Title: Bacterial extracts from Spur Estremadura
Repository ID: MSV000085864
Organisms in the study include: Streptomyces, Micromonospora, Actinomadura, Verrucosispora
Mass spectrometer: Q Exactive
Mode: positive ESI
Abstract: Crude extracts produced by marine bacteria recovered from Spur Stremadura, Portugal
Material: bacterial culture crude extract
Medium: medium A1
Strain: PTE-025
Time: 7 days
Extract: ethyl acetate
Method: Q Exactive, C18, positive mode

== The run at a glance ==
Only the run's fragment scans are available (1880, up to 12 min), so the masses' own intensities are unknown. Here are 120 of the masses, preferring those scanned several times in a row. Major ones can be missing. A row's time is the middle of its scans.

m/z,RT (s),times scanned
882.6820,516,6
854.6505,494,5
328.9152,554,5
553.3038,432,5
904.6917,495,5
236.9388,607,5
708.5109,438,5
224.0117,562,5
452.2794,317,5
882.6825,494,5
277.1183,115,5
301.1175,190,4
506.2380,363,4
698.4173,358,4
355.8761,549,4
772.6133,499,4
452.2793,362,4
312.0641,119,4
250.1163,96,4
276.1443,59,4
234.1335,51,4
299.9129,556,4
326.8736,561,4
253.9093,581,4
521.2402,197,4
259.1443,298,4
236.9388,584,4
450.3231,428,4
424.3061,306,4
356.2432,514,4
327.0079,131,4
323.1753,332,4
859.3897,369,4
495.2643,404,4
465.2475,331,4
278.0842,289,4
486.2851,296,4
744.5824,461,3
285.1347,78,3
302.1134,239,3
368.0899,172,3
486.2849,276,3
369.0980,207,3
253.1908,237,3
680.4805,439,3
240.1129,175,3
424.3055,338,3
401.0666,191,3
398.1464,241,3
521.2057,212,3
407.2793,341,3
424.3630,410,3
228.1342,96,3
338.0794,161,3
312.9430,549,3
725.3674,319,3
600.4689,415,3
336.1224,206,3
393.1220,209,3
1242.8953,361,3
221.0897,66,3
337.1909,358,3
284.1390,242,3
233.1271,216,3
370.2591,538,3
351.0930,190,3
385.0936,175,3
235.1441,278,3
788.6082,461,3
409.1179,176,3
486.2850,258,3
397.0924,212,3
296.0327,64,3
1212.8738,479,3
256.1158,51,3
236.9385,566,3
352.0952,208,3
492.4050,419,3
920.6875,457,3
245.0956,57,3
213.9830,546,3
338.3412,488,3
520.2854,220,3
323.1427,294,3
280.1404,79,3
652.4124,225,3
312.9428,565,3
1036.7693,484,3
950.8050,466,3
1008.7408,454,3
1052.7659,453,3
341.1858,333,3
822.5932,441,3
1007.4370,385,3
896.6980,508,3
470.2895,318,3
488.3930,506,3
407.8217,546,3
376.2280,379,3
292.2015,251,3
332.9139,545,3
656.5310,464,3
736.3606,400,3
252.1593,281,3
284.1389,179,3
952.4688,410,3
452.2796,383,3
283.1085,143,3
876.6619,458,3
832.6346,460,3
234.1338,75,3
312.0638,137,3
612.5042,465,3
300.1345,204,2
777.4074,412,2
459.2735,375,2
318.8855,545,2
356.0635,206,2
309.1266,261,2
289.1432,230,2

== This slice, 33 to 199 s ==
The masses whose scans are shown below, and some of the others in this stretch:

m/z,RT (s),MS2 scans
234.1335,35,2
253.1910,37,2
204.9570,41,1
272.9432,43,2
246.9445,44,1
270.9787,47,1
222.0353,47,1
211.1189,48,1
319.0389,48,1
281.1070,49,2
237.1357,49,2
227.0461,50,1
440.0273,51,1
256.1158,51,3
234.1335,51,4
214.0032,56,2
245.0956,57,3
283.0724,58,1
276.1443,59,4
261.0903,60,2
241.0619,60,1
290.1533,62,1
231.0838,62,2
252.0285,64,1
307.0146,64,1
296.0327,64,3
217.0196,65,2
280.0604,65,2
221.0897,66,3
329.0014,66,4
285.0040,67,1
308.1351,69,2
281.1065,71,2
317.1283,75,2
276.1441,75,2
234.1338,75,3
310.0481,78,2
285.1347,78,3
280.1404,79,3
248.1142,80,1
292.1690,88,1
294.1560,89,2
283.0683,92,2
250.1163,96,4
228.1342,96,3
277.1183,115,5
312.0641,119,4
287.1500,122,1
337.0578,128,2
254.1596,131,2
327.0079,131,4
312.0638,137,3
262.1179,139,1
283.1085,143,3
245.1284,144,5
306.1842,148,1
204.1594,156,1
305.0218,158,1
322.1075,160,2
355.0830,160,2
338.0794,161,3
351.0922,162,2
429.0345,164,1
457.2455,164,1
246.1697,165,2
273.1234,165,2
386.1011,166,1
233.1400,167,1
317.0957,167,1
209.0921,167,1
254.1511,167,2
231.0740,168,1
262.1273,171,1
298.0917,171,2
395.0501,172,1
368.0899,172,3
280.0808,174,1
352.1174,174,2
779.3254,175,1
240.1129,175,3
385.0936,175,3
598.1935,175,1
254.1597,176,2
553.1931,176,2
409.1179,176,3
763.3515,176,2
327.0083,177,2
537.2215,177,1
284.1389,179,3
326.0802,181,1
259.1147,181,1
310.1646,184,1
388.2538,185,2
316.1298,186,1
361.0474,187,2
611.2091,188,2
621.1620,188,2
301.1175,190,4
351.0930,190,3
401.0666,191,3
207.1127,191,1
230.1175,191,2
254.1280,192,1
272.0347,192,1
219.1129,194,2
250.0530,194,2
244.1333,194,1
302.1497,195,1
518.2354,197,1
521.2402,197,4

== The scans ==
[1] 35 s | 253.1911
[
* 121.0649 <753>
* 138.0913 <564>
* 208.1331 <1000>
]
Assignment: The ion is C14H25N2O2+. Confidence 1.00. Class: Phenols.
Peak assignments: 121.0649: C8H9O+; 138.0913: C8H12NO+; 208.1331: C12H18NO2+ loss of C2H7N

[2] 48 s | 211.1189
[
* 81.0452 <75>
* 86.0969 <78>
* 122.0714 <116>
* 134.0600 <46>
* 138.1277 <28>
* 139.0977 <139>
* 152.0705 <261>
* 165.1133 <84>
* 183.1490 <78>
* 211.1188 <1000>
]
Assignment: Ion C9H15N4O2+, likely [M+H]+ of C9H14N4O2; structure open. Confidence 0.95.
Candidates for C9H14N4O2 [M+H]+, with the chance of each: 19% Cc1ncc(CNC(=O)C(C)O)c(N)n1 (in silico); 81% not listed
Peak assignments: 81.0452: C4H5N2+; 86.0969: C5H12N+; 122.0714: C6H8N3+ loss of C3H7NO2; 134.0600: C8H8NO+ loss of CH7N3O; 139.0977: C6H11N4+ loss of C3H4O2; 152.0705: C8H10NO2+ loss of CH5N3; 165.1133: C8H13N4+ loss of CH2O2; 211.1188: C9H15N4O2+ (precursor)

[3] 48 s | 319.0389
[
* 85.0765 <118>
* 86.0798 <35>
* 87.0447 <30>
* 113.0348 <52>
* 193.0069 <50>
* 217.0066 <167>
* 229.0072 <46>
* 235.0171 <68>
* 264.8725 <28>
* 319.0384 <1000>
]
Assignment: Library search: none. No formula scored well. By mass alone: 113.0348 C4H5N2O2+, 87.0447 C4H7O2+, 85.0765 C4H9N2+.

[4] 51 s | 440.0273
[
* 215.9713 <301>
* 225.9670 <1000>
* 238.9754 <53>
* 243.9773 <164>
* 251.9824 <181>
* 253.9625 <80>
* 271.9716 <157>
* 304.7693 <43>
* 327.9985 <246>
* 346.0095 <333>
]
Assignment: Reads as inorganic or metal-containing ion. Confidence 0.65.

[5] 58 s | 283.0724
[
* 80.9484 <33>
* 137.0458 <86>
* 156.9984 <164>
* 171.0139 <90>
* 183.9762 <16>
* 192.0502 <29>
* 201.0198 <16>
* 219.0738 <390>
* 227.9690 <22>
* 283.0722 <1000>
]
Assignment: Ion C10H16N2NaO4S+, likely [M+Na]+ of C10H16N2O4S; structure open. Confidence 0.92. Class: Carboxylic acids and derivatives. This ion alone may not settle the call.
Peak assignments: 201.0198: C6H10NaO4S+ loss of C4H6N2; 219.0738: C9H12N2NaO3+ loss of CH4OS; 283.0722: C10H16N2NaO4S+ (precursor)

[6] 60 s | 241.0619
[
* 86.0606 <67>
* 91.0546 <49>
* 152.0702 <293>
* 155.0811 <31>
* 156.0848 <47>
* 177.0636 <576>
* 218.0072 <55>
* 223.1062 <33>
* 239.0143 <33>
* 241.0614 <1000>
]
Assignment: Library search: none. No formula scored well. By mass alone: 91.0546 C7H7+, 86.0606 C4H8NO+.

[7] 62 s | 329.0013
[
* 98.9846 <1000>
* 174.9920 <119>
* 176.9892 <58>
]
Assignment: Ion C10H14KN2O4S2+, likely [M+K]+ of C10H14N2O4S2; structure open. Confidence 0.99. Class: Benzene and substituted derivatives.
Peak assignments: 98.9846: C2H4KO2+; 176.9892: C6H6KN2S+

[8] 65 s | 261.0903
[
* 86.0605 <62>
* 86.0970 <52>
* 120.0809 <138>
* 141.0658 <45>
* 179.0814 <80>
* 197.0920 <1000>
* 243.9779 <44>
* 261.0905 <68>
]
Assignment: Appears at about the same time as scan 5, and together they fit one molecule, C10H16N2O4S, as [M+Na]+ there and [M+H]+ here. The ion is then C10H17N2O4S+.
Peak assignments: 86.0605: C4H8NO+; 86.0970: C5H12N+; 120.0809: C8H10N+; 141.0658: C6H9N2O2+; 179.0814: C9H11N2O2+; 197.0920: C9H13N2O3+ loss of CH4OS; 261.0905: C10H17N2O4S+ (precursor)

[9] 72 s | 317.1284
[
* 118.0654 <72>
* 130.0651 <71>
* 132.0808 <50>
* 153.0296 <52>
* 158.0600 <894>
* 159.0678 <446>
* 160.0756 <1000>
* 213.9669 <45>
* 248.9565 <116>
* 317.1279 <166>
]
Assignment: The ion is C20H17N2O2+. Confidence 0.99.
Candidates for C20H16N2O2 [M+H]+, with the chance of each: 13% Oc1ccc2ccccc2c1NNc1c(O)ccc2ccccc12 (in silico); 9% 5-[2-(8-hydroxyquinolin-5-yl)ethyl]quinolin-8-ol, Oc1ccc(CCc2ccc(O)c3ncccc23)c2cccnc12; 78% not listed
Peak assignments: 118.0654: C8H8N+; 130.0651: C9H8N+; 132.0808: C9H10N+; 158.0600: C10H8NO+; 159.0678: C10H9NO+•; 160.0756: C10H10NO+; 317.1279: C20H17N2O2+ (precursor)

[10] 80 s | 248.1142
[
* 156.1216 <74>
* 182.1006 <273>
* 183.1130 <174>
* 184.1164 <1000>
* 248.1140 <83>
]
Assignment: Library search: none. Candidate ion formulas, none certain: C11H22NOS2+, score 0.12.

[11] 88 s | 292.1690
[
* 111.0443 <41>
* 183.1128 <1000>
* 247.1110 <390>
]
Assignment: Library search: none. Candidate ion formulas, none certain: C12H26N3O3S+, score 0.16. Mass differences fit C2H7N to 247.1110.

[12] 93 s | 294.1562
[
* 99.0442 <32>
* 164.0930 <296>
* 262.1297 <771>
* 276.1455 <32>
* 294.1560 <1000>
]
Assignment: Ion C13H20N5O3+, likely [M+H]+ of C13H19N5O3; structure open. Confidence 0.74.
Peak assignments: 99.0442: C5H7O2+; 164.0930: C7H10N5+; 262.1297: C12H16N5O2+ loss of CH4O; 276.1455: C13H18N5O2+ loss of H2O; 294.1560: C13H20N5O3+ (precursor)

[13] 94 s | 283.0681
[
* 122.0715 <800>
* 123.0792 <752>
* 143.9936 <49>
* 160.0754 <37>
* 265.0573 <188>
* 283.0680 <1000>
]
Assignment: Ion C11H15N4OS2+, likely [M+H]+ of C11H14N4OS2; structure open. Confidence 0.92.
Candidates for C11H14N4OS2 [M+H]+, with the chance of each: 23% Cc1ncc(Cn2c(C)c(CO)sc2=S)c(N)n1 (in silico); 77% not listed
Peak assignments: 122.0715: C6H8N3+; 123.0792: C6H9N3+•; 143.9936: C5H6NS2+; 160.0754: C10H10NO+; 265.0573: C11H13N4S2+ loss of H2O; 283.0680: C11H15N4OS2+ (precursor)

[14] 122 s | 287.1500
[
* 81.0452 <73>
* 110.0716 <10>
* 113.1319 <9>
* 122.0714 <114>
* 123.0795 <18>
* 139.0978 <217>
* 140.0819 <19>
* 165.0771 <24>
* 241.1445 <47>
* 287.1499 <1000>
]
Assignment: Ion C15H19N4O2+, likely [M+H]+ of C15H18N4O2; structure open. Confidence 0.95.
Candidates for C15H18N4O2 [M+H]+, with the chance of each: 23% Cc1ncc(CNC(=O)C(O)Cc2ccccc2)c(N)n1 (in silico); 77% not listed
Peak assignments: 81.0452: C4H5N2+; 110.0716: C5H8N3+; 122.0714: C6H8N3+; 139.0978: C6H11N4+; 140.0819: C6H10N3O+; 165.0771: C7H9N4O+; 241.1445: C14H17N4+ loss of CH2O2; 287.1499: C15H19N4O2+ (precursor)

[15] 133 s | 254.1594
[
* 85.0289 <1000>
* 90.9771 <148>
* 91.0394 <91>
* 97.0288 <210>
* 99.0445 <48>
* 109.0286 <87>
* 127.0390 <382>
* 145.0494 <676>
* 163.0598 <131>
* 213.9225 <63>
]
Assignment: Ion C10H24NO6+, likely [M+NH4]+ of C10H20O6; structure open. Confidence 0.98.
Candidates for C10H20O6 [M+NH4]+, with the chance of each: 15% Butyl-a-glucopyranoside, CCCCOC1OC(CO)C(O)C(O)C1O; 9% 2-butan-2-yloxy-6-(hydroxymethyl)oxane-3,4,5-triol, CCC(C)OC1OC(CO)C(O)C(O)C1O; 7% 2-(hydroxymethyl)-6-(2-methylpropoxy)oxane-3,4,5-triol, CC(C)COC1OC(CO)C(O)C(O)C1O; 3% n-butyl-beta-d-fructopyranoside, CCCCOC1(CO)OCC(O)C(O)C1O; 66% not listed
Peak assignments: 85.0289: C4H5O2+; 91.0394: C3H7O3+; 97.0288: C5H5O2+; 99.0445: C5H7O2+; 109.0286: C6H5O2+; 127.0390: C6H7O3+

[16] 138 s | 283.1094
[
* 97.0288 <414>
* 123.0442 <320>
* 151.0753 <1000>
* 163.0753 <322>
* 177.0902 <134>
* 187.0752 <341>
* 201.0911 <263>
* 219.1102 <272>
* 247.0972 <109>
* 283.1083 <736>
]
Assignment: Ion C11H20N2NaO3S+, likely [M+Na]+ of C11H20N2O3S; structure open. Confidence 0.86. Class: Carboxylic acids and derivatives. This scan alone may not settle the call.
Peak assignments: 97.0288: C5H5O2+; 123.0442: C7H7O2+; 151.0753: C9H11O2+; 163.0753: C10H11O2+; 177.0902: C11H13O2+; 201.0911: C8H18NaO2S+ loss of C3H2N2O; 219.1102: C10H16N2NaO2+ loss of CH4OS; 283.1083: C11H20N2NaO3S+ (precursor)

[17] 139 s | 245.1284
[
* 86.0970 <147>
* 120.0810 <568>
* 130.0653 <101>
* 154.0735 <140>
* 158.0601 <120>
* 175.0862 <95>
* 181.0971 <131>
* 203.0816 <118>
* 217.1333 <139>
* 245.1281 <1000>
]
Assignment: The ion is C14H17N2O2+. Confidence 1.00. Class: Carboxylic acids and derivatives.
Peak assignments: 86.0970: C5H12N+; 120.0810: C8H10N+; 130.0653: C9H8N+; 154.0735: C7H10N2O2+•; 158.0601: C10H8NO+ loss of C4H9NO; 175.0862: C10H11N2O+ loss of C4H6O; 181.0971: C9H13N2O2+ loss of C5H4; 203.0816: C11H11N2O2+ loss of C3H6; 217.1333: C13H17N2O+ loss of CO; 245.1281: C14H17N2O2+ (precursor)

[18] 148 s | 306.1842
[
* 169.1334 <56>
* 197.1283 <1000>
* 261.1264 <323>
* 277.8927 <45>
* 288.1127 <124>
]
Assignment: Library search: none. Candidate ion formulas, none certain: C13H28N3O3S+, score 0.46. Mass differences fit C2H7N to 261.1264.

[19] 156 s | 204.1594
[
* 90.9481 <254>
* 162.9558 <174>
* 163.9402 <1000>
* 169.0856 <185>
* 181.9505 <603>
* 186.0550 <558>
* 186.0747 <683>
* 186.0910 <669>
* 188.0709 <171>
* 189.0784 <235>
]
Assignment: Ion formula probably C10H22NO3+.

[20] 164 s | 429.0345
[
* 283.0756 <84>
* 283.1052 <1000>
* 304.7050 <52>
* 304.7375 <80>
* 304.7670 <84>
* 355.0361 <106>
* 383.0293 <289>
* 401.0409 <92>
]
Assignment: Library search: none. No formula scored well. Mass differences fit CH2O2 to 383.0293, C2H2O3 to 355.0361.

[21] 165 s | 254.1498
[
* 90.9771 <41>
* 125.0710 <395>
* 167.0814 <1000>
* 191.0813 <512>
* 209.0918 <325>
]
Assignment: Ion formula probably C12H20N3O3+. This ion alone may not settle the call. Confidence 0.69.
Peak assignments: 125.0710: C6H9N2O+; 167.0814: C8H11N2O2+ loss of C4H9NO; 191.0813: C10H11N2O2+; 209.0918: C10H13N2O3+ loss of C2H7N

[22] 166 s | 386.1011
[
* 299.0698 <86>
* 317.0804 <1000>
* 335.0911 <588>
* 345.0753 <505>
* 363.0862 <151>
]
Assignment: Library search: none. Candidate ion formulas, none certain: C21H17NNaO5+, score 0.38; C16H21NO8P+, score 0.24.

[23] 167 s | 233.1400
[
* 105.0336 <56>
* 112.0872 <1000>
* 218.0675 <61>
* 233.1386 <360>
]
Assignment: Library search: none. Candidate ion formulas, none certain: C12H17N4O+, score 0.58. Assuming C12H17N4O+: peaks explained: 112.0872 C5H10N3+, 105.0336 C7H5O+.

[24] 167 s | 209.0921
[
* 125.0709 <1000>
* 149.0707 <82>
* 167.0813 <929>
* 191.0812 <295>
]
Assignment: The ion is C10H13N2O3+. Confidence 1.00.
Peak assignments: 125.0709: C6H9N2O+ loss of C4H4O2; 149.0707: C8H9N2O+ loss of C2H4O2; 167.0813: C8H11N2O2+ loss of C2H2O; 191.0812: C10H11N2O2+ loss of H2O

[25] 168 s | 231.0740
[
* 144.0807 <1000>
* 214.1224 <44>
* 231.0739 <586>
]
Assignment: Ion C10H12N2NaO3+, likely [M+Na]+ of C10H12N2O3; structure open. This ion alone may not settle the call. Confidence 0.87.
Peak assignments: 144.0807: C10H10N+ loss of H2NNaO3; 231.0739: C10H12N2NaO3+ (precursor)

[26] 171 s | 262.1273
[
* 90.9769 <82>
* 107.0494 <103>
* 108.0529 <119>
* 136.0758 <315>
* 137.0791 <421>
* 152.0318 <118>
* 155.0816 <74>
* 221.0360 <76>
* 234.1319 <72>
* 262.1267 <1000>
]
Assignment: Ion formula probably C14H17N2O3+. The selected precursor is its M+1 isotope peak.

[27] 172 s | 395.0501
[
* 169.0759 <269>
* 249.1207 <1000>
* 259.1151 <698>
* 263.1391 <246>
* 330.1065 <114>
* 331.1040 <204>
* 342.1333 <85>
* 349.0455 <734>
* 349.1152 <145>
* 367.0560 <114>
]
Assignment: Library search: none. No formula scored well. Mass differences fit CO to 367.0560, CH2O2 to 349.0455.

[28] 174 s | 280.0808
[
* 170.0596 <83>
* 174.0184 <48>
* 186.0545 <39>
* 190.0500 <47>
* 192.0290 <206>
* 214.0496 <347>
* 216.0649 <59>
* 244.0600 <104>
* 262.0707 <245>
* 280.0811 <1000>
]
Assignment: Ion formula probably C13H14NO6+. Confidence 0.89.
Peak assignments: 170.0596: C11H8NO+; 186.0545: C11H8NO2+ loss of C2H6O4; 190.0500: C10H8NO3+ loss of C3H6O3; 192.0290: C9H6NO4+ loss of C4H8O2; 214.0496: C12H8NO3+; 216.0649: C12H10NO3+ loss of CH2O2 + H2O; 244.0600: C13H10NO4+ loss of 2 H2O; 262.0707: C13H12NO5+ loss of H2O; 280.0811: C13H14NO6+ (precursor)

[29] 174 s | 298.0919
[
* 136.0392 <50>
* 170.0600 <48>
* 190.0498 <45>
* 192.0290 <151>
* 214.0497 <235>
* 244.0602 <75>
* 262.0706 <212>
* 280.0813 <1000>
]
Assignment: Ion C13H16NO7+, likely [M+H]+ of C13H15NO7; structure open. Confidence 0.86.
Candidates for C13H15NO7 [M+H]+, with the chance of each: 13% O=C(O)c1cccc2c1NC1OC(CO)C(O)CC1(O)O2 (in silico); 87% not listed
Peak assignments: 136.0392: C7H6NO2+; 170.0600: C11H8NO+; 190.0498: C10H8NO3+; 192.0290: C9H6NO4+; 214.0497: C12H8NO3+; 244.0602: C13H10NO4+ loss of 3 H2O; 262.0706: C13H12NO5+ loss of 2 H2O; 280.0813: C13H14NO6+ loss of H2O

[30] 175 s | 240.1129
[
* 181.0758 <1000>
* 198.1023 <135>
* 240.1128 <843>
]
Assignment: Ion C14H14N3O+, likely [M+H]+ of C14H13N3O; structure open. Confidence 0.97.
Candidates for C14H13N3O [M+H]+, with the chance of each: 10% CC(=O)NCc1nccc2c1[nH]c1ccccc12 (in silico); 5% N-(4-quinoxalin-6-ylbut-3-ynyl)acetamide, CC(=O)NCCC#Cc1ccc2nccnc2c1; 4% N-(4-quinoxalin-2-ylbut-3-ynyl)acetamide, CC(=O)NCCC#Cc1cnc2ccccc2n1; 81% not listed
Peak assignments: 181.0758: C12H9N2+ loss of C2H5NO; 198.1023: C12H12N3+ loss of C2H2O; 240.1128: C14H14N3O+ (precursor)

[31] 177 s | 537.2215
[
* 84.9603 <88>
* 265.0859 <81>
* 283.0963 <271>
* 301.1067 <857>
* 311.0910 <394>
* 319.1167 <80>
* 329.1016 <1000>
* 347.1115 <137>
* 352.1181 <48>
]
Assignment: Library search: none. Candidate ion formulas, none certain: C27H34N2NaO8+, score 0.12.

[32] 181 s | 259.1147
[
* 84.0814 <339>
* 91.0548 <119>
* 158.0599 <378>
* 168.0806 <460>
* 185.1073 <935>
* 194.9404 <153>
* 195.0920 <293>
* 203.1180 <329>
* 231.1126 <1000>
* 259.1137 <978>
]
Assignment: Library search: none. No formula scored well. By mass alone: 91.0548 C7H7+.

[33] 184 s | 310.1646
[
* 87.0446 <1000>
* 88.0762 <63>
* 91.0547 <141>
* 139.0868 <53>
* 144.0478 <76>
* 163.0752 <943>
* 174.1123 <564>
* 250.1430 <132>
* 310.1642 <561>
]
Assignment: The ion is C16H24NO5+. Confidence 0.99. Class: Benzene and substituted derivatives.
Peak assignments: 87.0446: C4H7O2+; 88.0762: C4H10NO+; 91.0547: C7H7+; 163.0752: C10H11O2+; 174.1123: C8H16NO3+; 250.1430: C14H20NO3+ loss of C2H4O2; 310.1642: C16H24NO5+ (precursor)

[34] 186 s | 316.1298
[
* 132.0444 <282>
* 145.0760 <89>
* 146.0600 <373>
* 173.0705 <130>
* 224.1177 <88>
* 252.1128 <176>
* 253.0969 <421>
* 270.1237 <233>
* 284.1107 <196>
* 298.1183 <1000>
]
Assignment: Ion C16H18N3O4+, likely [M+H]+ of C16H17N3O4; structure open. Confidence 0.97.
Candidates for C16H17N3O4 [M+H]+, with the chance of each: 34% Asperochramide D, O=C1NC(CC2(O)C(=O)Nc3ccccc32)C(=O)N2CCCC12; 3% O=C1C2CC3(O)c4cccc(O)c4NC3N2C(=O)C2CCCN12 (in silico); 63% not listed
Peak assignments: 132.0444: C8H6NO+; 145.0760: C9H9N2+; 146.0600: C9H8NO+; 173.0705: C10H9N2O+; 224.1177: C14H14N3+ loss of C2H4O4; 252.1128: C15H14N3O+ loss of CH2O2 + H2O; 253.0969: C15H13N2O2+ loss of CH5NO2; 270.1237: C15H16N3O2+ loss of CH2O2; 298.1183: C16H16N3O3+ loss of H2O

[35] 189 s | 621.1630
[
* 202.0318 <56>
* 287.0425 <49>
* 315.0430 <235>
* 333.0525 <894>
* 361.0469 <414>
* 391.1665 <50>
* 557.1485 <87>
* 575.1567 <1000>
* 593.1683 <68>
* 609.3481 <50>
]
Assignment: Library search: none. Candidate ion formulas, none certain: C36H26N2NaO7+, score 0.13. Mass differences fit CH2O2 to 575.1567.

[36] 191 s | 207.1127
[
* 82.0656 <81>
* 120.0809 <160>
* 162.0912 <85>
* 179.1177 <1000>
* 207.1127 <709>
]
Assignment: The ion is C11H15N2O2+. Confidence 0.99.
Candidates for C11H16N2O3 [M+H-H2O]+, with the chance of each: 13% O=C(O)C1CCCN1C(=O)C1=NCCCC1 (in silico); 87% not listed
Peak assignments: 82.0656: C5H8N+; 120.0809: C8H10N+ loss of C3H5NO2; 162.0912: C10H12NO+ loss of CH3NO; 179.1177: C10H15N2O+ loss of CO; 207.1127: C11H15N2O2+ (precursor)

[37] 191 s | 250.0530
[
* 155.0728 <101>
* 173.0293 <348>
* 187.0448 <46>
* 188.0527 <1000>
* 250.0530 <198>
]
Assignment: Ion formula probably C12H12NO3S+. Confidence 0.58.
Peak assignments: 155.0728: C11H9N+•; 173.0293: C10H7NS+•; 188.0527: C11H10NS+ loss of CH2O3; 250.0530: C12H12NO3S+ (precursor)

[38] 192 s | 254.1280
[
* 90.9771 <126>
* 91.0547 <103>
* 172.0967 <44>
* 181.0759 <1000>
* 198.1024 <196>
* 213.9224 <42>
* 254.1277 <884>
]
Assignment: Ion C15H16N3O+, likely [M+H]+ of C15H15N3O; structure open. Confidence 0.93.
Candidates for C15H15N3O [M+H]+, with the chance of each: 17% CCC(=O)NCc1nccc2c1[nH]c1ccccc12 (in silico); 83% not listed
Peak assignments: 91.0547: C7H7+; 181.0759: C12H9N2+ loss of C3H7NO; 198.1024: C12H12N3+ loss of C3H4O; 254.1277: C15H16N3O+ (precursor)

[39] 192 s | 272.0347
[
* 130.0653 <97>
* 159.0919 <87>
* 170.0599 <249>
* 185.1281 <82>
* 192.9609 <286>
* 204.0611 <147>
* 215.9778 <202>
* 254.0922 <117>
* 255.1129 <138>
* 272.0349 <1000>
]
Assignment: Ion formula probably C12H11NNaO3S+. This ion alone may not settle the call.

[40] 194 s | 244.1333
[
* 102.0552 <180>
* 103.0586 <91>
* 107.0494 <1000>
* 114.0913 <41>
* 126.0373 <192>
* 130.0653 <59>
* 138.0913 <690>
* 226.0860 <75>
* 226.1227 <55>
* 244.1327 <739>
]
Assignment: Ion C15H18NO2+, likely [M+H]+ of C15H17NO2; structure open. Confidence 0.91.
Candidates for C15H17NO2 [M+H]+, with the chance of each: 45% 2-[[(2-hydroxyphenyl)methyl-methylamino]methyl]phenol, CN(Cc1ccccc1O)Cc1ccccc1O; 55% not listed
Peak assignments: 102.0552: C4H8NO2+; 107.0494: C7H7O+; 114.0913: C6H12NO+; 130.0653: C9H8N+; 138.0913: C8H12NO+; 226.1227: C15H16NO+ loss of H2O; 244.1327: C15H18NO2+ (precursor)

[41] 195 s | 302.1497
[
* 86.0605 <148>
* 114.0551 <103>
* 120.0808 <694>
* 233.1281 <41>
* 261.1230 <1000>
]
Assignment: Ion formula probably C16H20N3O3+. This ion alone may not settle the call. Confidence 0.78.
Peak assignments: 86.0605: C4H8NO+; 114.0551: C5H8NO2+; 120.0808: C8H10N+; 233.1281: C13H17N2O2+ loss of C3H3NO; 261.1230: C14H17N2O3+ loss of C2H3N

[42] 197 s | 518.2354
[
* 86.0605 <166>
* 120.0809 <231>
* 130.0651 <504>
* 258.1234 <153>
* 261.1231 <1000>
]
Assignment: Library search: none. No formula scored well. By mass alone: 130.0651 C9H8N+, 120.0809 C8H10N+, 86.0605 C4H8NO+. Commonly read as 130.0651 (indole methylene), 120.0809 (phenylalanine immonium), though other structures fit.

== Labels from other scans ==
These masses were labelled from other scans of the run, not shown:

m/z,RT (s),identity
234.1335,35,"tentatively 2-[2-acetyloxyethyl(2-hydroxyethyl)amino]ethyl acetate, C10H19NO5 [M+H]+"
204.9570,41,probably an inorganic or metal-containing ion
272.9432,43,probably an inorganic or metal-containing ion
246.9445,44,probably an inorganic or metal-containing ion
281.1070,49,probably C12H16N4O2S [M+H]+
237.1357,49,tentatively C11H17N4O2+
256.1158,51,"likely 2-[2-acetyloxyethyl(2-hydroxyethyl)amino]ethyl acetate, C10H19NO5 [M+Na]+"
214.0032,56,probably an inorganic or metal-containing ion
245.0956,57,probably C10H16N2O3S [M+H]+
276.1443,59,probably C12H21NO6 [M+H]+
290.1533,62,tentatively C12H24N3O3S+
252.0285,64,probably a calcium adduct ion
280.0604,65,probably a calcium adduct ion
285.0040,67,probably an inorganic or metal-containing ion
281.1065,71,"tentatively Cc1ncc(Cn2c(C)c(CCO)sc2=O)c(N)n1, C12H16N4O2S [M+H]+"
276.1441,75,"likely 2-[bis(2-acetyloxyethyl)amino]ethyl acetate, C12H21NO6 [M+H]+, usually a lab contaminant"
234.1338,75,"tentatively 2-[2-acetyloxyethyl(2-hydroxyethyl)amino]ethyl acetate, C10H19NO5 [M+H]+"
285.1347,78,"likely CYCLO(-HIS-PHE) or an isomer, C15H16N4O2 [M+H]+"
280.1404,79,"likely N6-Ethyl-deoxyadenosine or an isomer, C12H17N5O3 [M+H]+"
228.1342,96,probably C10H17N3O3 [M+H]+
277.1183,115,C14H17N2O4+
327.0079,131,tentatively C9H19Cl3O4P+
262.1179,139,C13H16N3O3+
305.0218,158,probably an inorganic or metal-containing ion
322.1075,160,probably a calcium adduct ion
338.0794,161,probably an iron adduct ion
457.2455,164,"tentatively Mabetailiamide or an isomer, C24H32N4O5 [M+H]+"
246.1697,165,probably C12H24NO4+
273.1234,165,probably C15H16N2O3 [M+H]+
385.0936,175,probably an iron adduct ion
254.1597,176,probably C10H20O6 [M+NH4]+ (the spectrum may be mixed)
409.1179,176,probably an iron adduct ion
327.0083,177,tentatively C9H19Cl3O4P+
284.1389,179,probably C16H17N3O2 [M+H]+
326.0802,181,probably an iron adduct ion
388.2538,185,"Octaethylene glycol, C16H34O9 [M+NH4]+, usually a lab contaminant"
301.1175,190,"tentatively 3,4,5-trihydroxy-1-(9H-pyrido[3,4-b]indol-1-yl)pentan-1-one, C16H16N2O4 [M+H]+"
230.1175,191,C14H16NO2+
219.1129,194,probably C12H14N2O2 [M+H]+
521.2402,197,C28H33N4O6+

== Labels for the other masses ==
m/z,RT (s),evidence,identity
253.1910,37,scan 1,C14H25N2O2+
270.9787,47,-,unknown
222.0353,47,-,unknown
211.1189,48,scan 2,probably C9H14N4O2 [M+H]+
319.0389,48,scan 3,unknown
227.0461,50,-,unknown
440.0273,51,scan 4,probably an inorganic or metal-containing ion
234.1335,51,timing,probably [M+H]+ of the molecule that gives 256.1158 (C10H19NO5)
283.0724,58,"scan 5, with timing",probably [M+Na]+ of the molecule that gives 261.0903 (C10H16N2O4S)
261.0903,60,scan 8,probably C10H16N2O4S [M+H]+
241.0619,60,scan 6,unknown
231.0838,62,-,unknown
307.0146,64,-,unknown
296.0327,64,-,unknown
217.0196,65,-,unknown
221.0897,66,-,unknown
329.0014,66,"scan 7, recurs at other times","probably C10H14N2O4S2 [M+K]+ (perhaps background, or a peak's tail)"
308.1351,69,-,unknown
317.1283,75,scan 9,C20H17N2O2+
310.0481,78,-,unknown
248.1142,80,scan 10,unknown
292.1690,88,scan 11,unknown
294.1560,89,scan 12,probably C13H19N5O3 [M+H]+
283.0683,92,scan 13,probably C11H14N4OS2 [M+H]+
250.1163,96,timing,probably [M+Na]+ of the molecule that gives 228.1342 (C10H17N3O3)
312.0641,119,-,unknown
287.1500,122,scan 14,probably C15H18N4O2 [M+H]+
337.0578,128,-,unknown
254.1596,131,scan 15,probably C10H20O6 [M+NH4]+
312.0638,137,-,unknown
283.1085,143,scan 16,probably C11H20N2O3S [M+Na]+
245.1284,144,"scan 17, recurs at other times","C14H17N2O2+ (perhaps background, or a peak's tail)"
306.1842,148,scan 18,unknown
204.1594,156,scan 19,tentatively C10H22NO3+
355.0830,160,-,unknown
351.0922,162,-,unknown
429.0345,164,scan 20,unknown
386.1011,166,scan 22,unknown
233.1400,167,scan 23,unknown
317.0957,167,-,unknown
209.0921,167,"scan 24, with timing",probably [M+H]+ of the molecule that gives 231.0740 (C10H12N2O3)
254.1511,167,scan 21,tentatively C12H20N3O3+
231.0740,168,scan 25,probably C10H12N2O3 [M+Na]+
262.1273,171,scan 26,perhaps an isotope peak of C14H17N2O3+
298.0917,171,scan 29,probably C13H15NO7 [M+H]+
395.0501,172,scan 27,unknown
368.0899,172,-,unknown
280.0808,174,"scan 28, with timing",probably [M+H-H2O]+ of the molecule that gives 298.0917 (C13H15NO7)
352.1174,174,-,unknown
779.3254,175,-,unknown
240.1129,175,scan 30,probably C14H13N3O [M+H]+
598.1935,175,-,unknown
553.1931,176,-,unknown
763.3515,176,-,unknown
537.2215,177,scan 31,unknown
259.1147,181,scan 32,unknown
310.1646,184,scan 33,C16H24NO5+
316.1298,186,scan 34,probably C16H17N3O4 [M+H]+
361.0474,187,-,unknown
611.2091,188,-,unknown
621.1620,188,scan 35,unknown
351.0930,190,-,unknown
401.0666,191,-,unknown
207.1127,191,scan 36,C11H15N2O2+
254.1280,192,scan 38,probably C15H15N3O [M+H]+
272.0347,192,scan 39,tentatively C12H11NNaO3S+
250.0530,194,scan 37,tentatively C12H12NO3S+
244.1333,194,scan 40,probably C15H17NO2 [M+H]+
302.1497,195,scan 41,tentatively C16H20N3O3+
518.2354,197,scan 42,unknown

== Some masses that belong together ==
- At 51 s, 2 masses probably come from one molecule, likely 2-[2-acetyloxyethyl(2-hydroxyethyl)amino]ethyl acetate (C10H19NO5): 256.1158 [M+Na]+ and 234.1335 [M+H]+.
- At 60 s, 2 masses probably come from one molecule, C10H16N2O4S: 261.0903 [M+H]+ and 283.0724 [M+Na]+.
- At 96 s, 2 masses probably come from one molecule, C10H17N3O3: 228.1342 [M+H]+ and 250.1163 [M+Na]+.
- At 168 s, 2 masses probably come from one molecule, C10H12N2O3: 231.0740 [M+Na]+ and 209.0921 [M+H]+.
- At 171 s, 2 masses probably come from one molecule, C13H15NO7: 298.0917 [M+H]+ and 280.0808 [M+H-H2O]+.